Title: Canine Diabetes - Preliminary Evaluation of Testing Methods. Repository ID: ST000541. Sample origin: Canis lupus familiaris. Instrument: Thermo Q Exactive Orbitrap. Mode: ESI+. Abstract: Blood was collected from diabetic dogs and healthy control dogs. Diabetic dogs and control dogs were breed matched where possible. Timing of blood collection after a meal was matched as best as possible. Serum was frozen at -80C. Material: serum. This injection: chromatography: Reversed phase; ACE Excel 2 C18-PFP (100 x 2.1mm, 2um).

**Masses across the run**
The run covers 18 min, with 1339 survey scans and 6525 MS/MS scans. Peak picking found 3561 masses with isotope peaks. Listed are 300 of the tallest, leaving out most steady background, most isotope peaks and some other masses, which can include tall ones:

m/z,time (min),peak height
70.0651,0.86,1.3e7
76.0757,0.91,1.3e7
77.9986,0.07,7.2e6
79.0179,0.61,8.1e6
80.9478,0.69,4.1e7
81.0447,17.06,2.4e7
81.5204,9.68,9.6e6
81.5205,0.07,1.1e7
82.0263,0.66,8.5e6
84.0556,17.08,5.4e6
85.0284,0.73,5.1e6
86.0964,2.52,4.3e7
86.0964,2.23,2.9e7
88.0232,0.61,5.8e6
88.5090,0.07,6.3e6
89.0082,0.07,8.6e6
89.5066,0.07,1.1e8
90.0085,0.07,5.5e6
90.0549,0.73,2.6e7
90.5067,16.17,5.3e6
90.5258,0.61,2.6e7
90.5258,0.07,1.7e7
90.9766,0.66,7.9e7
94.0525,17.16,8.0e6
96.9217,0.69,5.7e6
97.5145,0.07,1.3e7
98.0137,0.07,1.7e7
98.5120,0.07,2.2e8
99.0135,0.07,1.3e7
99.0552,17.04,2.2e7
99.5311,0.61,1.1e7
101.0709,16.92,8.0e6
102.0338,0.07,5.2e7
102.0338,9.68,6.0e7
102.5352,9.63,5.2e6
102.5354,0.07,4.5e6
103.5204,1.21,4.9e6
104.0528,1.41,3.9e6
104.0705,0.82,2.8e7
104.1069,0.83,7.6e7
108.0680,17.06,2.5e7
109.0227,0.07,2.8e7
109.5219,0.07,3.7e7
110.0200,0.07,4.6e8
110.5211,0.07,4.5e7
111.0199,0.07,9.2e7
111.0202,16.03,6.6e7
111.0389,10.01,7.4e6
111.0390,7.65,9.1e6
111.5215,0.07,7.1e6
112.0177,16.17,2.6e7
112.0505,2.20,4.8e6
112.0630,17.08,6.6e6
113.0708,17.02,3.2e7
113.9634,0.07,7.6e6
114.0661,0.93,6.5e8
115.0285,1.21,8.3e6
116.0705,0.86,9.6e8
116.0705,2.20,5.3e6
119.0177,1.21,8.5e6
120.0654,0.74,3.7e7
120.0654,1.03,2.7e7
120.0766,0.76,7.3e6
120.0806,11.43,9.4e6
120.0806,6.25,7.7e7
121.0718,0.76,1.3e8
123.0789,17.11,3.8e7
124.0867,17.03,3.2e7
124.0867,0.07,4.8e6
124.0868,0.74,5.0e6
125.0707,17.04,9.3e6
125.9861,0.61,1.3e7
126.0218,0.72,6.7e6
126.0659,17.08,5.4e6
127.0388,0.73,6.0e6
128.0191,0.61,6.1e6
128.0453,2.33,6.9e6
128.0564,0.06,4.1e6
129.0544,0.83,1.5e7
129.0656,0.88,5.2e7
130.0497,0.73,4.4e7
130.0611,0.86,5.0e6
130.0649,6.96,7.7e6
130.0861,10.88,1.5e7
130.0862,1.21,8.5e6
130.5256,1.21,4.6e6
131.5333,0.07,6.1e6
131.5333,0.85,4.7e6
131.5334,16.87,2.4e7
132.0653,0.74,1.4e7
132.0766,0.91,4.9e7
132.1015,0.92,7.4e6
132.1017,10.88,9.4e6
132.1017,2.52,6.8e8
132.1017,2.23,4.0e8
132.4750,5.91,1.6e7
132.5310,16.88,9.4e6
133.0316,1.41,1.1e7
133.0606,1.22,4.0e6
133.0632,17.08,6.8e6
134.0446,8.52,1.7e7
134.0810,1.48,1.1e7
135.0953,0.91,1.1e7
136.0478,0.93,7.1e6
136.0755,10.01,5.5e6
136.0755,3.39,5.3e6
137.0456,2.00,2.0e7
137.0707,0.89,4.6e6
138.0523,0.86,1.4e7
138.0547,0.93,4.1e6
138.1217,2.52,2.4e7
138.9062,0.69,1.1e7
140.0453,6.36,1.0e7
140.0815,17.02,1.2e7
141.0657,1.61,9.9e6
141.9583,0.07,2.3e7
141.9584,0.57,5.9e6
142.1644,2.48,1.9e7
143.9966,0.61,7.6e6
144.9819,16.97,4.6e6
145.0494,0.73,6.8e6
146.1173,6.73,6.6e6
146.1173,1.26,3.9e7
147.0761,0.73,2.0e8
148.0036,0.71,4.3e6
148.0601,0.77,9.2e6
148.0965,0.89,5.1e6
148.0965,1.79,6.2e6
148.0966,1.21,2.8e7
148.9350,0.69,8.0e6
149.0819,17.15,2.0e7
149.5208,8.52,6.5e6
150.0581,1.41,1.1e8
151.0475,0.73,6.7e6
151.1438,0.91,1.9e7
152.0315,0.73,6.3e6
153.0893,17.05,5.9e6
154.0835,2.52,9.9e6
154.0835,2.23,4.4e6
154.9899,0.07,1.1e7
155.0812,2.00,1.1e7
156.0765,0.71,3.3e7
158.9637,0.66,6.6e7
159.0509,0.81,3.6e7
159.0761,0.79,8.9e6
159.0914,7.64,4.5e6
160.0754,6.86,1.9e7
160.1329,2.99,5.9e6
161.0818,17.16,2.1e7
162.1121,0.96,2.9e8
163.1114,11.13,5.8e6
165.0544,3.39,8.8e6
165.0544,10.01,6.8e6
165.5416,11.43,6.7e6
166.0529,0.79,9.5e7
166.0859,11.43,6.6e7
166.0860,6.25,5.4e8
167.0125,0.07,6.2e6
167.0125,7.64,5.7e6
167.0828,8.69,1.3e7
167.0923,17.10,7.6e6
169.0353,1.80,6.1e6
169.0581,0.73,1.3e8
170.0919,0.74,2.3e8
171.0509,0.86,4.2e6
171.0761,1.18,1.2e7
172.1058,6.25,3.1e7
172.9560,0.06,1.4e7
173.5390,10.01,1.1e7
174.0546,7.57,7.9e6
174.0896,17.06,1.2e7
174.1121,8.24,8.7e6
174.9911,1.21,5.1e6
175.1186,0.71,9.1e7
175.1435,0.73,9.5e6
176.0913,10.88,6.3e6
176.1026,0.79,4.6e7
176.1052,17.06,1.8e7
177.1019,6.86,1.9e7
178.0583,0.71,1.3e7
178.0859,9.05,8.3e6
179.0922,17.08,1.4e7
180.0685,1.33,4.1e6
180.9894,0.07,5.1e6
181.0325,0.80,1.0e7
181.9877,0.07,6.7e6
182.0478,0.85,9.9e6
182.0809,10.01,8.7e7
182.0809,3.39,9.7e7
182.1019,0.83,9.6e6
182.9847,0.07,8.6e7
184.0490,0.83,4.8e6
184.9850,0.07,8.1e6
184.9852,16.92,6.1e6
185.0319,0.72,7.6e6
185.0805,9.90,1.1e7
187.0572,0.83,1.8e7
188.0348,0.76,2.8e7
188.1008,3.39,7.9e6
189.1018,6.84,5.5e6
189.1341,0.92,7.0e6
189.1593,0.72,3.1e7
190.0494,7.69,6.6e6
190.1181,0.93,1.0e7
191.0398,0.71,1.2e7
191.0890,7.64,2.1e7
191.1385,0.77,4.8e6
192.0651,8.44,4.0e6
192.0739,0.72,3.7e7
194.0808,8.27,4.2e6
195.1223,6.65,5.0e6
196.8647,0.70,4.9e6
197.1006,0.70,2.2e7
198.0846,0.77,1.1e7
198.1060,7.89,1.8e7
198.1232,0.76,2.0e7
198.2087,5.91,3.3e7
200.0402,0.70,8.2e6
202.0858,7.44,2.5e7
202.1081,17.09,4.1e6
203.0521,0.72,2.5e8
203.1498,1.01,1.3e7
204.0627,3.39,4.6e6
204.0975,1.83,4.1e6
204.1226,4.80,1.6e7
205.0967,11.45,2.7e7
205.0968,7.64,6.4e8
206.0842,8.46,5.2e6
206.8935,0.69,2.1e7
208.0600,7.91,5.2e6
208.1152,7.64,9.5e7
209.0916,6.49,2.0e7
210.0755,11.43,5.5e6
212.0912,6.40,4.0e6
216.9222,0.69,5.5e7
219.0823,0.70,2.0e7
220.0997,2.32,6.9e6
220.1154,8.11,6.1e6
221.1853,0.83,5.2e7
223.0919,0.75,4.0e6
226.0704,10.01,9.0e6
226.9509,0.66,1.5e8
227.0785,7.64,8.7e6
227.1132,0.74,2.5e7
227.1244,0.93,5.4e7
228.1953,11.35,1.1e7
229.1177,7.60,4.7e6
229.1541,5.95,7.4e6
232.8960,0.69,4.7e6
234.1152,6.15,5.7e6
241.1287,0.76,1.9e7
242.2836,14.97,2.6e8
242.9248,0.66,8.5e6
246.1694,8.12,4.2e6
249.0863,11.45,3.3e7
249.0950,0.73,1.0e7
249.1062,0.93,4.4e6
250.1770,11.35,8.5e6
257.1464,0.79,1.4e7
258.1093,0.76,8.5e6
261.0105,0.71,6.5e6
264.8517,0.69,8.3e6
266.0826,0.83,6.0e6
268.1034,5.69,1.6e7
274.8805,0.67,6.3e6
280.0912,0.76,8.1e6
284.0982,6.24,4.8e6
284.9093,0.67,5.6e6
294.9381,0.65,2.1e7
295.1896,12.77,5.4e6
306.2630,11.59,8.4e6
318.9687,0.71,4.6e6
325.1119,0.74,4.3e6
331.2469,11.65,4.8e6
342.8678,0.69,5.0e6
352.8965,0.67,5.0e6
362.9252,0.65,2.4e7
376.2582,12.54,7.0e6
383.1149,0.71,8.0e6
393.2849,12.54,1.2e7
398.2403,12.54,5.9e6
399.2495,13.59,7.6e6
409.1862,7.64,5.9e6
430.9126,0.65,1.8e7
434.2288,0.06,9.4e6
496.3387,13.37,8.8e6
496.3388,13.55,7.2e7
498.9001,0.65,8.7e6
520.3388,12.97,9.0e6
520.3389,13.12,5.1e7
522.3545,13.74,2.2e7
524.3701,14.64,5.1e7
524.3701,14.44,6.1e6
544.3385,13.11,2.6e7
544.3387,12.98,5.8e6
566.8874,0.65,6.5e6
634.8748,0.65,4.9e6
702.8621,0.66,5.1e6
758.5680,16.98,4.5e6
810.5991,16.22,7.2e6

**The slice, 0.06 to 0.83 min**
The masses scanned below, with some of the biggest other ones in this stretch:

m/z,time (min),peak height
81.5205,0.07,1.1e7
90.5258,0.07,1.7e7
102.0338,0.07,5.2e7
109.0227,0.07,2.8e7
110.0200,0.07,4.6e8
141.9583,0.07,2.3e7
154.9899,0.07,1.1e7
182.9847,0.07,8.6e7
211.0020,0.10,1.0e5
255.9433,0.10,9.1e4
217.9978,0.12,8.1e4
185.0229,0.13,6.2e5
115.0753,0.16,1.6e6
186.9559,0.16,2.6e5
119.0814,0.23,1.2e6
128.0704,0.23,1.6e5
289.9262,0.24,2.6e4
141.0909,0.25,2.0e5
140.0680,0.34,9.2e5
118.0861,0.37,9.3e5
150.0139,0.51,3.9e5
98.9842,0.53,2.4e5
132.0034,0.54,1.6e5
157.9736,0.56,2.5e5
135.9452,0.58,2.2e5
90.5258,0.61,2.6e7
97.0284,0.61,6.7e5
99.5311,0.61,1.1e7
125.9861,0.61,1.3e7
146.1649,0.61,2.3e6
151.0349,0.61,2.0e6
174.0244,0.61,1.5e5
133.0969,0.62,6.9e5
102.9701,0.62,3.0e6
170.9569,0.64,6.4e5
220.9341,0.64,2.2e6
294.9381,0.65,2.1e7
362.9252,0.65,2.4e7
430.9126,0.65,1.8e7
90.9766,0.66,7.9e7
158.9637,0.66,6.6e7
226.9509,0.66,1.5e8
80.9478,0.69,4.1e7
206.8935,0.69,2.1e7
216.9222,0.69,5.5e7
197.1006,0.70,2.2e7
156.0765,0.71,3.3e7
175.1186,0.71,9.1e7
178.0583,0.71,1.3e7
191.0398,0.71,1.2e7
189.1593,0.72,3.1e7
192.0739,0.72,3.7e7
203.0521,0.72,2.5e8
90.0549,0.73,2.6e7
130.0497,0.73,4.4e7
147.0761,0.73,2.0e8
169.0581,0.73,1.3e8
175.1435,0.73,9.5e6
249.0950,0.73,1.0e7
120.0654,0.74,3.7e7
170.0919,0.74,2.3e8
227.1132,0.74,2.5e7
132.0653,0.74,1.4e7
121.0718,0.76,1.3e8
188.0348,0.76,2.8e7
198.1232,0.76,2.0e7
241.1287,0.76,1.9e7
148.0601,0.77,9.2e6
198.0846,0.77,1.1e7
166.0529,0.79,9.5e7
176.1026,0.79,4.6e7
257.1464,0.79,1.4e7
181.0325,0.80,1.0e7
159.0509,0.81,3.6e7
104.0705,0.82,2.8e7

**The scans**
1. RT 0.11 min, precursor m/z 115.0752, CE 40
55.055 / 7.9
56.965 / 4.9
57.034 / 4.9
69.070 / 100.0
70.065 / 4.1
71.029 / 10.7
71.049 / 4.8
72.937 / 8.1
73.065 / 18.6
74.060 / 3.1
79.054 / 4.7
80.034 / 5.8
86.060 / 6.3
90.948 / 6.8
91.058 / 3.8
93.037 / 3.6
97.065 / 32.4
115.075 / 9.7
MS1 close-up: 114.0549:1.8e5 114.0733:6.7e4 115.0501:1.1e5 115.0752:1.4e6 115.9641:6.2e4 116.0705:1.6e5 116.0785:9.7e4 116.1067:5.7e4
C6H11O2+; most likely C6H10O2 as [M+H]+. No structure assigned. (p = 0.99). Class: Lactones.
Peak assignments: 115.075 = C6H11O2+ precursor | 97.065 = C6H9O+ | 79.054 = C6H7+ | 73.065 = C4H9O+ | 71.049 = C4H7O+ | 69.070 = C5H9+ | 57.034 = C3H5O+ | 55.055 = C4H7+
Structure candidates for C6H10O2 [M+H]+, most likely first: 5-Hexanolide, CC1CCCC(=O)O1 (8%) | Caprolactone, O=C1CCCCCO1 (7%) | not listed (85%)

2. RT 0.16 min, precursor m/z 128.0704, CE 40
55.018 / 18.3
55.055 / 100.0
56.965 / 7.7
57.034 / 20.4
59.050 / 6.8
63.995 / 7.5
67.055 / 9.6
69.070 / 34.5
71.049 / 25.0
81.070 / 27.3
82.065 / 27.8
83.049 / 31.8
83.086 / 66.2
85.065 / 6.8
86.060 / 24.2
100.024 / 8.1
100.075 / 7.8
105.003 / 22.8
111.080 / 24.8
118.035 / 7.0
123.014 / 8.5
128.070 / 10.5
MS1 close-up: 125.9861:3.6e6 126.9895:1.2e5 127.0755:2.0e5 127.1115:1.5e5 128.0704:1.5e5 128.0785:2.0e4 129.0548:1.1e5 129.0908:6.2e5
Ion formula probably C6H10NO2+. (p = 0.78) The spectrum may be mixed.
Peak assignments: 128.070 = C6H10NO2+ precursor | 100.075 = C5H10NO+ | 86.060 = C4H8NO+ | 85.065 = C5H9O+ | 83.049 = C5H7O+ | 82.065 = C5H8N+ | 71.049 = C4H7O+ | 69.070 = C5H9+ | 67.055 = C5H7+ | 59.050 = C3H7O+ | 57.034 = C3H5O+ | 55.055 = C4H7+ | 55.018 = C3H3O+

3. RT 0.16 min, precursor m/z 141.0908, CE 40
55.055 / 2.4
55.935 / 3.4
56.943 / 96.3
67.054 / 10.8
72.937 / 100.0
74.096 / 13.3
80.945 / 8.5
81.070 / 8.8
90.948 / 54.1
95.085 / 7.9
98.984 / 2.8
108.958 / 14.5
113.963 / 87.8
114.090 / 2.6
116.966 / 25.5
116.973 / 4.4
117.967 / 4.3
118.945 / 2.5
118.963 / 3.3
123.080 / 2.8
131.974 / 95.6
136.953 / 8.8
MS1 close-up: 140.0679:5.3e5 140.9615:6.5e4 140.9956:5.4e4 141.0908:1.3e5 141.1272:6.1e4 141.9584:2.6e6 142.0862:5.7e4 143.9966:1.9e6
C8H13O2+; most likely C8H12O2 as [M+H]+. No structure assigned. Much of the strong signal is not assigned to this ion. The spectrum may be mixed.

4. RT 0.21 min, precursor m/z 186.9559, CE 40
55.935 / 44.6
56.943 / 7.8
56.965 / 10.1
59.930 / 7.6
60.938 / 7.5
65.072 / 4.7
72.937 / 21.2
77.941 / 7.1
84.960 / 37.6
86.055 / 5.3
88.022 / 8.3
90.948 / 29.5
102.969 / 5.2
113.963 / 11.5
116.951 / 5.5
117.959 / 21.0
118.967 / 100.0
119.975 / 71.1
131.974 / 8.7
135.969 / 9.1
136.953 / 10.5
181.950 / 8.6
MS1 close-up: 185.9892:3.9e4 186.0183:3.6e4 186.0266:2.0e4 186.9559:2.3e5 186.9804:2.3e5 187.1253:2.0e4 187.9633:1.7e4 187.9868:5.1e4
Reads as inorganic or metal-containing ion. A better scan would help confirm this. (p = 0.78) The spectrum may be mixed.

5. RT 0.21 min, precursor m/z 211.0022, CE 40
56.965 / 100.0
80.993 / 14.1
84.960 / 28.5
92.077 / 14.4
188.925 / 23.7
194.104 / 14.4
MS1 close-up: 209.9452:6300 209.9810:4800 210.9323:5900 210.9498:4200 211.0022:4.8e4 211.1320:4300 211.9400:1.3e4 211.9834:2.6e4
Reads as inorganic or metal-containing ion. (p = 0.80)

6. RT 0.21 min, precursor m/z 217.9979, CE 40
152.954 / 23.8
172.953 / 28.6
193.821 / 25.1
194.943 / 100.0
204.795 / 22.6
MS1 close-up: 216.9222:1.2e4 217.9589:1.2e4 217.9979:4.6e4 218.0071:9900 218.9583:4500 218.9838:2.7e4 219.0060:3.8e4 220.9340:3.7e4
Reads as inorganic or metal-containing ion. (p = 0.65)

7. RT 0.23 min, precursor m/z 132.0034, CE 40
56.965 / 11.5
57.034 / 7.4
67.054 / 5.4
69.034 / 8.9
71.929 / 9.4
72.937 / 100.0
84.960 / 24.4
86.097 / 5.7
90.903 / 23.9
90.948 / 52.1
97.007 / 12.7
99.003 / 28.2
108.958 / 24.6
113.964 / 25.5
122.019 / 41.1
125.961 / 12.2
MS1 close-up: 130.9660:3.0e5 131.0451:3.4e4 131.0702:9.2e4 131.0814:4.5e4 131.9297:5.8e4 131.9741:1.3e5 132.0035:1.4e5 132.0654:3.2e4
Reads as inorganic or metal-containing ion. (p = 0.80) The spectrum may be mixed.

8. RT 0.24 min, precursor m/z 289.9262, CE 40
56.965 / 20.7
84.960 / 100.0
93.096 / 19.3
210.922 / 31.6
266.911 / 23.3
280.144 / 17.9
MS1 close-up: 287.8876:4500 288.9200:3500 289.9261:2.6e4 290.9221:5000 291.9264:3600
Reads as inorganic or metal-containing ion. (p = 0.65)

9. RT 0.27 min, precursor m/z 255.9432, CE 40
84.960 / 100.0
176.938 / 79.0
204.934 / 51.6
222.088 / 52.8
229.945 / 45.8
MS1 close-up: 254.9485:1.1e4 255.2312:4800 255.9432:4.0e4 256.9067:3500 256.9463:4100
Reads as inorganic or metal-containing ion. (p = 0.65)

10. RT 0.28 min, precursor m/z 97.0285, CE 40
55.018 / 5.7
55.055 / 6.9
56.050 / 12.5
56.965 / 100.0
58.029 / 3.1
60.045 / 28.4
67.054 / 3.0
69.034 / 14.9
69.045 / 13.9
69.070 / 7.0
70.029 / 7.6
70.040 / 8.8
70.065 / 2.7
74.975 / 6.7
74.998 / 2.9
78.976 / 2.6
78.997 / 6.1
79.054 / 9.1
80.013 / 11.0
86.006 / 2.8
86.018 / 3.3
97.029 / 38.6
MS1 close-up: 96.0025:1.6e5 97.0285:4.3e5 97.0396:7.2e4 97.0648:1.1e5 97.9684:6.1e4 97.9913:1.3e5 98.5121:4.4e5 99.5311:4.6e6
Ion formula probably C5H5O2+. Another ion of the same compound would help confirm this.

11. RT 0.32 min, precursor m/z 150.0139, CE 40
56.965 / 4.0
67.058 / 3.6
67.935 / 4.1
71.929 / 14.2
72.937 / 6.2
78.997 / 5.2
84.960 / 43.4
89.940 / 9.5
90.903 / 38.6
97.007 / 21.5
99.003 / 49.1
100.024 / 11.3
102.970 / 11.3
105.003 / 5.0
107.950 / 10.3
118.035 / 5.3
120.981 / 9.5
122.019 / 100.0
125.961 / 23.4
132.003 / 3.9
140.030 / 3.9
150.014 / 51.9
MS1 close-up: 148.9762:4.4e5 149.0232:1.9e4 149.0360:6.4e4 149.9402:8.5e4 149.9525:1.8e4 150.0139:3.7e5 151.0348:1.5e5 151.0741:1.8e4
Reads as inorganic or metal-containing ion. (p = 0.80)

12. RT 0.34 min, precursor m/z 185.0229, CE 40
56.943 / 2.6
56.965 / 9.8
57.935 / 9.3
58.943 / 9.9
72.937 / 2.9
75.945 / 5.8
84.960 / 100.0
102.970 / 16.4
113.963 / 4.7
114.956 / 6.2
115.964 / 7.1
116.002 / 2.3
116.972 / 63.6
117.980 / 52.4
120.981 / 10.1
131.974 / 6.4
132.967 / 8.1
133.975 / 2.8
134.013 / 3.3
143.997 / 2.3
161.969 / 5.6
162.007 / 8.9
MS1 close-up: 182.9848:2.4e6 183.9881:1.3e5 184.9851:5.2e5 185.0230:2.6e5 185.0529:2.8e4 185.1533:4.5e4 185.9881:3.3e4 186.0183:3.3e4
Reads as inorganic or metal-containing ion. (p = 0.80) The spectrum may be mixed.

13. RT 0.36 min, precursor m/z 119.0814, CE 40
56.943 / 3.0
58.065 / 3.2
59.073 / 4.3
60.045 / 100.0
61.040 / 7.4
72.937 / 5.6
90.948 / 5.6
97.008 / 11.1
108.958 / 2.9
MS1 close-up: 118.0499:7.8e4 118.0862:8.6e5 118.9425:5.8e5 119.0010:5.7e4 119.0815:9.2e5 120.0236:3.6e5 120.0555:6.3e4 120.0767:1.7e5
Composition C4H11N2O2+; not identified further. (p = 0.90).
Peak assignments: 60.045 = C2H6NO+

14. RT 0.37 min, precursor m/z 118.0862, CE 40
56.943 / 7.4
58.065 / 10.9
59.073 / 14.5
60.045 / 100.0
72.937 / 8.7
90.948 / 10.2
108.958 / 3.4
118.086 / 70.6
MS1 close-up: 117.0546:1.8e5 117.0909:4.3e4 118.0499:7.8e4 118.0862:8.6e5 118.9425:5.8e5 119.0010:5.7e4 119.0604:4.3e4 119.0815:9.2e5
Composition C5H12NO2+; not identified further. (p = 0.98).
Peak assignments: 118.086 = C5H12NO2+ precursor | 60.045 = C2H6NO+ | 58.065 = C3H8N+

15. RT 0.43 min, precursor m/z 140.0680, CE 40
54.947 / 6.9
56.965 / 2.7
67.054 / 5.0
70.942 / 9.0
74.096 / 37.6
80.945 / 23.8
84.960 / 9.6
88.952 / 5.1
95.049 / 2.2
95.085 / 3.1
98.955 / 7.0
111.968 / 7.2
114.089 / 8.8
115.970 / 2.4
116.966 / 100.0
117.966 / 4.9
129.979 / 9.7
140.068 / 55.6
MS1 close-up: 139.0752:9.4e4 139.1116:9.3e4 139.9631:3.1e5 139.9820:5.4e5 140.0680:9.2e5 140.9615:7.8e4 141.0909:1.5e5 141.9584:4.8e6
Composition C5H11NNaO2+; not identified further. Another ion of the same compound would help confirm this. Much of the strong signal is not assigned to this ion. The spectrum may be mixed.

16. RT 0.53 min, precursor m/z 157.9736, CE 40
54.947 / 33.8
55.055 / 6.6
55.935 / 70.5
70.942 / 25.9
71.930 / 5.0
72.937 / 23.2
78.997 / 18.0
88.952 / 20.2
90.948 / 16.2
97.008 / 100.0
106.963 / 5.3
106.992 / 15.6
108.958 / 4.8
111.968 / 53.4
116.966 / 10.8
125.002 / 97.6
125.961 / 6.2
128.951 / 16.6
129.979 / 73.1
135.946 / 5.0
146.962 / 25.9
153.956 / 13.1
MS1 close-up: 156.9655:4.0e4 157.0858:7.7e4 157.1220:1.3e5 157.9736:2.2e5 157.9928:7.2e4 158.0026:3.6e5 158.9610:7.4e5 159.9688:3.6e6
Reads as inorganic or metal-containing ion. (p = 0.80) The spectrum may be mixed.

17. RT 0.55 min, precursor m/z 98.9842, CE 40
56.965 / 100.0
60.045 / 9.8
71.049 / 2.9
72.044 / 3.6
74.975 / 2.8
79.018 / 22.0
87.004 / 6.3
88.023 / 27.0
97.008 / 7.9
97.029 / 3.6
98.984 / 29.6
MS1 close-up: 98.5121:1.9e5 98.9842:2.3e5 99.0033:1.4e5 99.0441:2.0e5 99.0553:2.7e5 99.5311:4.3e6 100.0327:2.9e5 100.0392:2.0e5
Ion formula probably C2H4KO2+. This spectrum alone may not be enough to confirm it. Much of the strong signal is not assigned to this ion. The spectrum may be mixed.

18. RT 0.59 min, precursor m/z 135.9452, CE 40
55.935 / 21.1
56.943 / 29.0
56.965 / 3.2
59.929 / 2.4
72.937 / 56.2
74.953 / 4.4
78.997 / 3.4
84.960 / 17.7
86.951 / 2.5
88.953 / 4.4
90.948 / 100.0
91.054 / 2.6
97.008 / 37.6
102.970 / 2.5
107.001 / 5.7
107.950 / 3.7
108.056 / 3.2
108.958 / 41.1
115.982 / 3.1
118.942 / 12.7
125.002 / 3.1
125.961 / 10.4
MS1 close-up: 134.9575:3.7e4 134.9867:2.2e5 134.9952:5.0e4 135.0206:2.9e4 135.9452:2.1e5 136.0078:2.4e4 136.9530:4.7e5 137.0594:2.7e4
Reads as inorganic or metal-containing ion. (p = 0.80)

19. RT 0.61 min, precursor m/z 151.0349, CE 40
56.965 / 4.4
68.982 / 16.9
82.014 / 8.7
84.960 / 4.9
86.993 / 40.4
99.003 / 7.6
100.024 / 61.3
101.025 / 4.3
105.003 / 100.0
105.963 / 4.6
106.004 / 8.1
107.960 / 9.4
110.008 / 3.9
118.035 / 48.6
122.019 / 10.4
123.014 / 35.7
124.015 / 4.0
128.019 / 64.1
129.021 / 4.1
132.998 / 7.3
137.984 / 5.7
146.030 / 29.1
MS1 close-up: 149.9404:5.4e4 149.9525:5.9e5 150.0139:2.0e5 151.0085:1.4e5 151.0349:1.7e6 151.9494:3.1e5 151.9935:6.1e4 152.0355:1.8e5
Likely magnesium adduct ion: MgC5H7N2O2+. (p = 0.70)

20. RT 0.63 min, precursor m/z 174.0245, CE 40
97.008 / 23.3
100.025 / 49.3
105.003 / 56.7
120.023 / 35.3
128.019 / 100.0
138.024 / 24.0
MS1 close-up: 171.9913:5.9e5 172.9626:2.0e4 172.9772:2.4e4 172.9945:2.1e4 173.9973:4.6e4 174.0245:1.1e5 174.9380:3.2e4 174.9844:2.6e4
Losses from the precursor: CH2O2 to 128.019, C2H2O3 to 100.025. Formula: undetermined. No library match.

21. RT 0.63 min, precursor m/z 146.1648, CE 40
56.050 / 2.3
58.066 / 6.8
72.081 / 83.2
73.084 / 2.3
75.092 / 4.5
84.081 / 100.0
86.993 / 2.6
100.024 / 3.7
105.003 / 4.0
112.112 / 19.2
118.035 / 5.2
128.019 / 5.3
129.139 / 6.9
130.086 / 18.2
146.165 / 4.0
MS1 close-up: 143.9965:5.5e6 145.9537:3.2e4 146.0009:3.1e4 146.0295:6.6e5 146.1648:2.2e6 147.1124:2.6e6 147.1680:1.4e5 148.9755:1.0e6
Neutral formula C7H19N3 ([M+H]+); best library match spermidine, SMILES NCCCCNCCCN. Belongs to Organic nitrogen compounds > Organonitrogen compounds.
Peak assignments: 146.165 = C7H20N3+ precursor | 129.139 = C7H17N2+ | 75.092 = C3H11N2+ | 72.081 = C4H10N+ (piece *CCCCN) | 58.066 = C3H8N+

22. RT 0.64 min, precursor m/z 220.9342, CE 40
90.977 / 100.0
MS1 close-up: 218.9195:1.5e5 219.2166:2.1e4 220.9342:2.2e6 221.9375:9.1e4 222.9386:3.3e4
Reads as inorganic or metal-containing ion. (p = 0.65)

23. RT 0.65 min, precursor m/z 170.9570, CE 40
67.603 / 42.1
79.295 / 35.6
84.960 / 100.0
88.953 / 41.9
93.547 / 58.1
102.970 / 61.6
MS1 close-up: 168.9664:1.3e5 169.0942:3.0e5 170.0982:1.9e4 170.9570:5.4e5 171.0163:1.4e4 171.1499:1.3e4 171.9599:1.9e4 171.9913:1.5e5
Reads as inorganic or metal-containing ion. (p = 0.80)

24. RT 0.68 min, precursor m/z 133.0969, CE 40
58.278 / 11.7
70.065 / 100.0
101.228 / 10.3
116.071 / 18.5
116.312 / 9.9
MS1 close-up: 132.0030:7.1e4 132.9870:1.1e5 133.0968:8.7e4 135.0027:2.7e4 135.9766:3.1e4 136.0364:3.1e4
[M+H]+ of C5H12N2O2; best candidate, uncertain: Ornithine, NCCCC(N)C(=O)O. (p = 0.67) Class: Carboxylic acids and derivatives. The spectrum may be mixed.
Peak assignments: 116.071 = C5H10NO2+ | 70.065 = C4H8N+
Structure candidates for C5H12N2O2 [M+H]+, most likely first: Ornithine, NCCCC(N)C(=O)O (67%) | not listed (33%)

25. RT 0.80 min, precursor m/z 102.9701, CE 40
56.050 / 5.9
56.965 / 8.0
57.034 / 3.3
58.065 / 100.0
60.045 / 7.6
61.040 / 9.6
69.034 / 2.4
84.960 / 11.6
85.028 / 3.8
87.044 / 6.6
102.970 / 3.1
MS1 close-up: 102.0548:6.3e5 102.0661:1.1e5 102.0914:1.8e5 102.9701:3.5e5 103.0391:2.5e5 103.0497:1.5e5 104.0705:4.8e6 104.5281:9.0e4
Formula: undetermined. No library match. The spectrum may be mixed.

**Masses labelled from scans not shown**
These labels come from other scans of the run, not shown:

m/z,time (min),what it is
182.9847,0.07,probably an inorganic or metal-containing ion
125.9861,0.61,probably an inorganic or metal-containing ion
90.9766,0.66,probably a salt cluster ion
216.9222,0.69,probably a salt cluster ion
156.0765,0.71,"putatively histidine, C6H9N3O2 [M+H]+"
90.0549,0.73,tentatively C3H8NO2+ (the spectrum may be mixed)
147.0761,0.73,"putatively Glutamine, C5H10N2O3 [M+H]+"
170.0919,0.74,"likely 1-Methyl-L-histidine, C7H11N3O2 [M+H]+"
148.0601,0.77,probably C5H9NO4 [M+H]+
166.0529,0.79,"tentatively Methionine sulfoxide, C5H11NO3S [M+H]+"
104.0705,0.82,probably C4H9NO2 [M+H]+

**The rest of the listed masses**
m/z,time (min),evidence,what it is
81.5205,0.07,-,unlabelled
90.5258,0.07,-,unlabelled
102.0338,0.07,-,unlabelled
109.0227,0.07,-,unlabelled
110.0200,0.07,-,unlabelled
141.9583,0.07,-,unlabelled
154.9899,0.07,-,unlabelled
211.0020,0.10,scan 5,probably an inorganic or metal-containing ion
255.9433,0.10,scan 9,probably an inorganic or metal-containing ion
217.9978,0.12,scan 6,probably an inorganic or metal-containing ion
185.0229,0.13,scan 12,probably an inorganic or metal-containing ion
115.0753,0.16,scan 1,probably C6H10O2 [M+H]+
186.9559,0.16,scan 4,probably an inorganic or metal-containing ion
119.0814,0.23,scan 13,C4H11N2O2+
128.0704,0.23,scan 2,tentatively C6H10NO2+ (the spectrum may be mixed)
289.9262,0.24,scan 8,probably an inorganic or metal-containing ion
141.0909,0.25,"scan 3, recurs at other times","probably C8H12O2 [M+H]+ (the spectrum may be mixed) (perhaps background, or a peak's tail)"
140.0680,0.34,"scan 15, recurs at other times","probably C5H11NNaO2+ (the spectrum may be mixed) (perhaps background, or a peak's tail)"
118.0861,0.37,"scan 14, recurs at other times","C5H12NO2+ (perhaps background, or a peak's tail)"
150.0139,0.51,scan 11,probably an inorganic or metal-containing ion
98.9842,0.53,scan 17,tentatively C2H4KO2+ (the spectrum may be mixed)
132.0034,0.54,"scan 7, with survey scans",probably an isotope peak of 130.0078
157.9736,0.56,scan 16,probably an inorganic or metal-containing ion
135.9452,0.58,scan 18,probably an inorganic or metal-containing ion
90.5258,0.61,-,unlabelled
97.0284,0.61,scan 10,tentatively C5H5O2+
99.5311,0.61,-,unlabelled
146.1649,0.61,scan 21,"putatively spermidine, C7H19N3 [M+H]+"
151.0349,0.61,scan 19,probably a magnesium adduct ion
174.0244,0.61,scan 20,unlabelled
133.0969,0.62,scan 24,"tentatively Ornithine, C5H12N2O2 [M+H]+ (the spectrum may be mixed)"
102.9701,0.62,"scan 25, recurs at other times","unlabelled (perhaps background, or a peak's tail)"
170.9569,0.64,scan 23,probably an inorganic or metal-containing ion
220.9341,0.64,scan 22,probably an inorganic or metal-containing ion
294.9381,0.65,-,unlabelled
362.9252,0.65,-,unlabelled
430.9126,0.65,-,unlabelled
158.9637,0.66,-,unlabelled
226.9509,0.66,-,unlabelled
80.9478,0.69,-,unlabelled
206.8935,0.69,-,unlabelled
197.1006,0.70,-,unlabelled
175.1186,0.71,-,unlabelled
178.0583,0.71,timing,probably [M+Na]+ of the molecule that gives 156.0765 (putatively histidine)
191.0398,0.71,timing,probably [M+2Na-H]+ of the molecule that gives 147.0761 (putatively Glutamine)
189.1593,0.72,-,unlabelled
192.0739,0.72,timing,probably [M+Na]+ of the molecule that gives 170.0919 (likely 1-Methyl-L-histidine)
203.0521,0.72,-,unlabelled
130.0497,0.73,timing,probably [M+H-NH3]+ of the molecule that gives 147.0761 (putatively Glutamine)
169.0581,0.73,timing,probably [M+Na]+ of the molecule that gives 147.0761 (putatively Glutamine)
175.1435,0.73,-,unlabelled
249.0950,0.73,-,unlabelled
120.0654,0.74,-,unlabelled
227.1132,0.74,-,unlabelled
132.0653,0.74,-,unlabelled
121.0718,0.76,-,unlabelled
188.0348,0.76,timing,probably [M+Na]+ of the molecule that gives 166.0529 (tentatively Methionine sulfoxide)
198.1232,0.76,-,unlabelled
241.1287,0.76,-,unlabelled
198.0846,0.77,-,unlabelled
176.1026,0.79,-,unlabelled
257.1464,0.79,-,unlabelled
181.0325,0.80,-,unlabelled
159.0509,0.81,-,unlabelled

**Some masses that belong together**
- At 0.71 min, 2 masses probably come from one molecule, putatively histidine (C6H9N3O2): 156.0765 [M+H]+ and 178.0583 [M+Na]+.
- At 0.73 min, 4 masses probably come from one molecule, putatively Glutamine (C5H10N2O3): 147.0761 [M+H]+, 169.0581 [M+Na]+, 191.0398 [M+2Na-H]+ and 130.0497 [M+H-NH3]+.
- At 0.74 min, 2 masses probably come from one molecule, likely 1-Methyl-L-histidine (C7H11N3O2): 170.0919 [M+H]+ and 192.0739 [M+Na]+.
- At 0.79 min, 2 masses probably come from one molecule, tentatively Methionine sulfoxide (C5H11NO3S): 166.0529 [M+H]+ and 188.0348 [M+Na]+.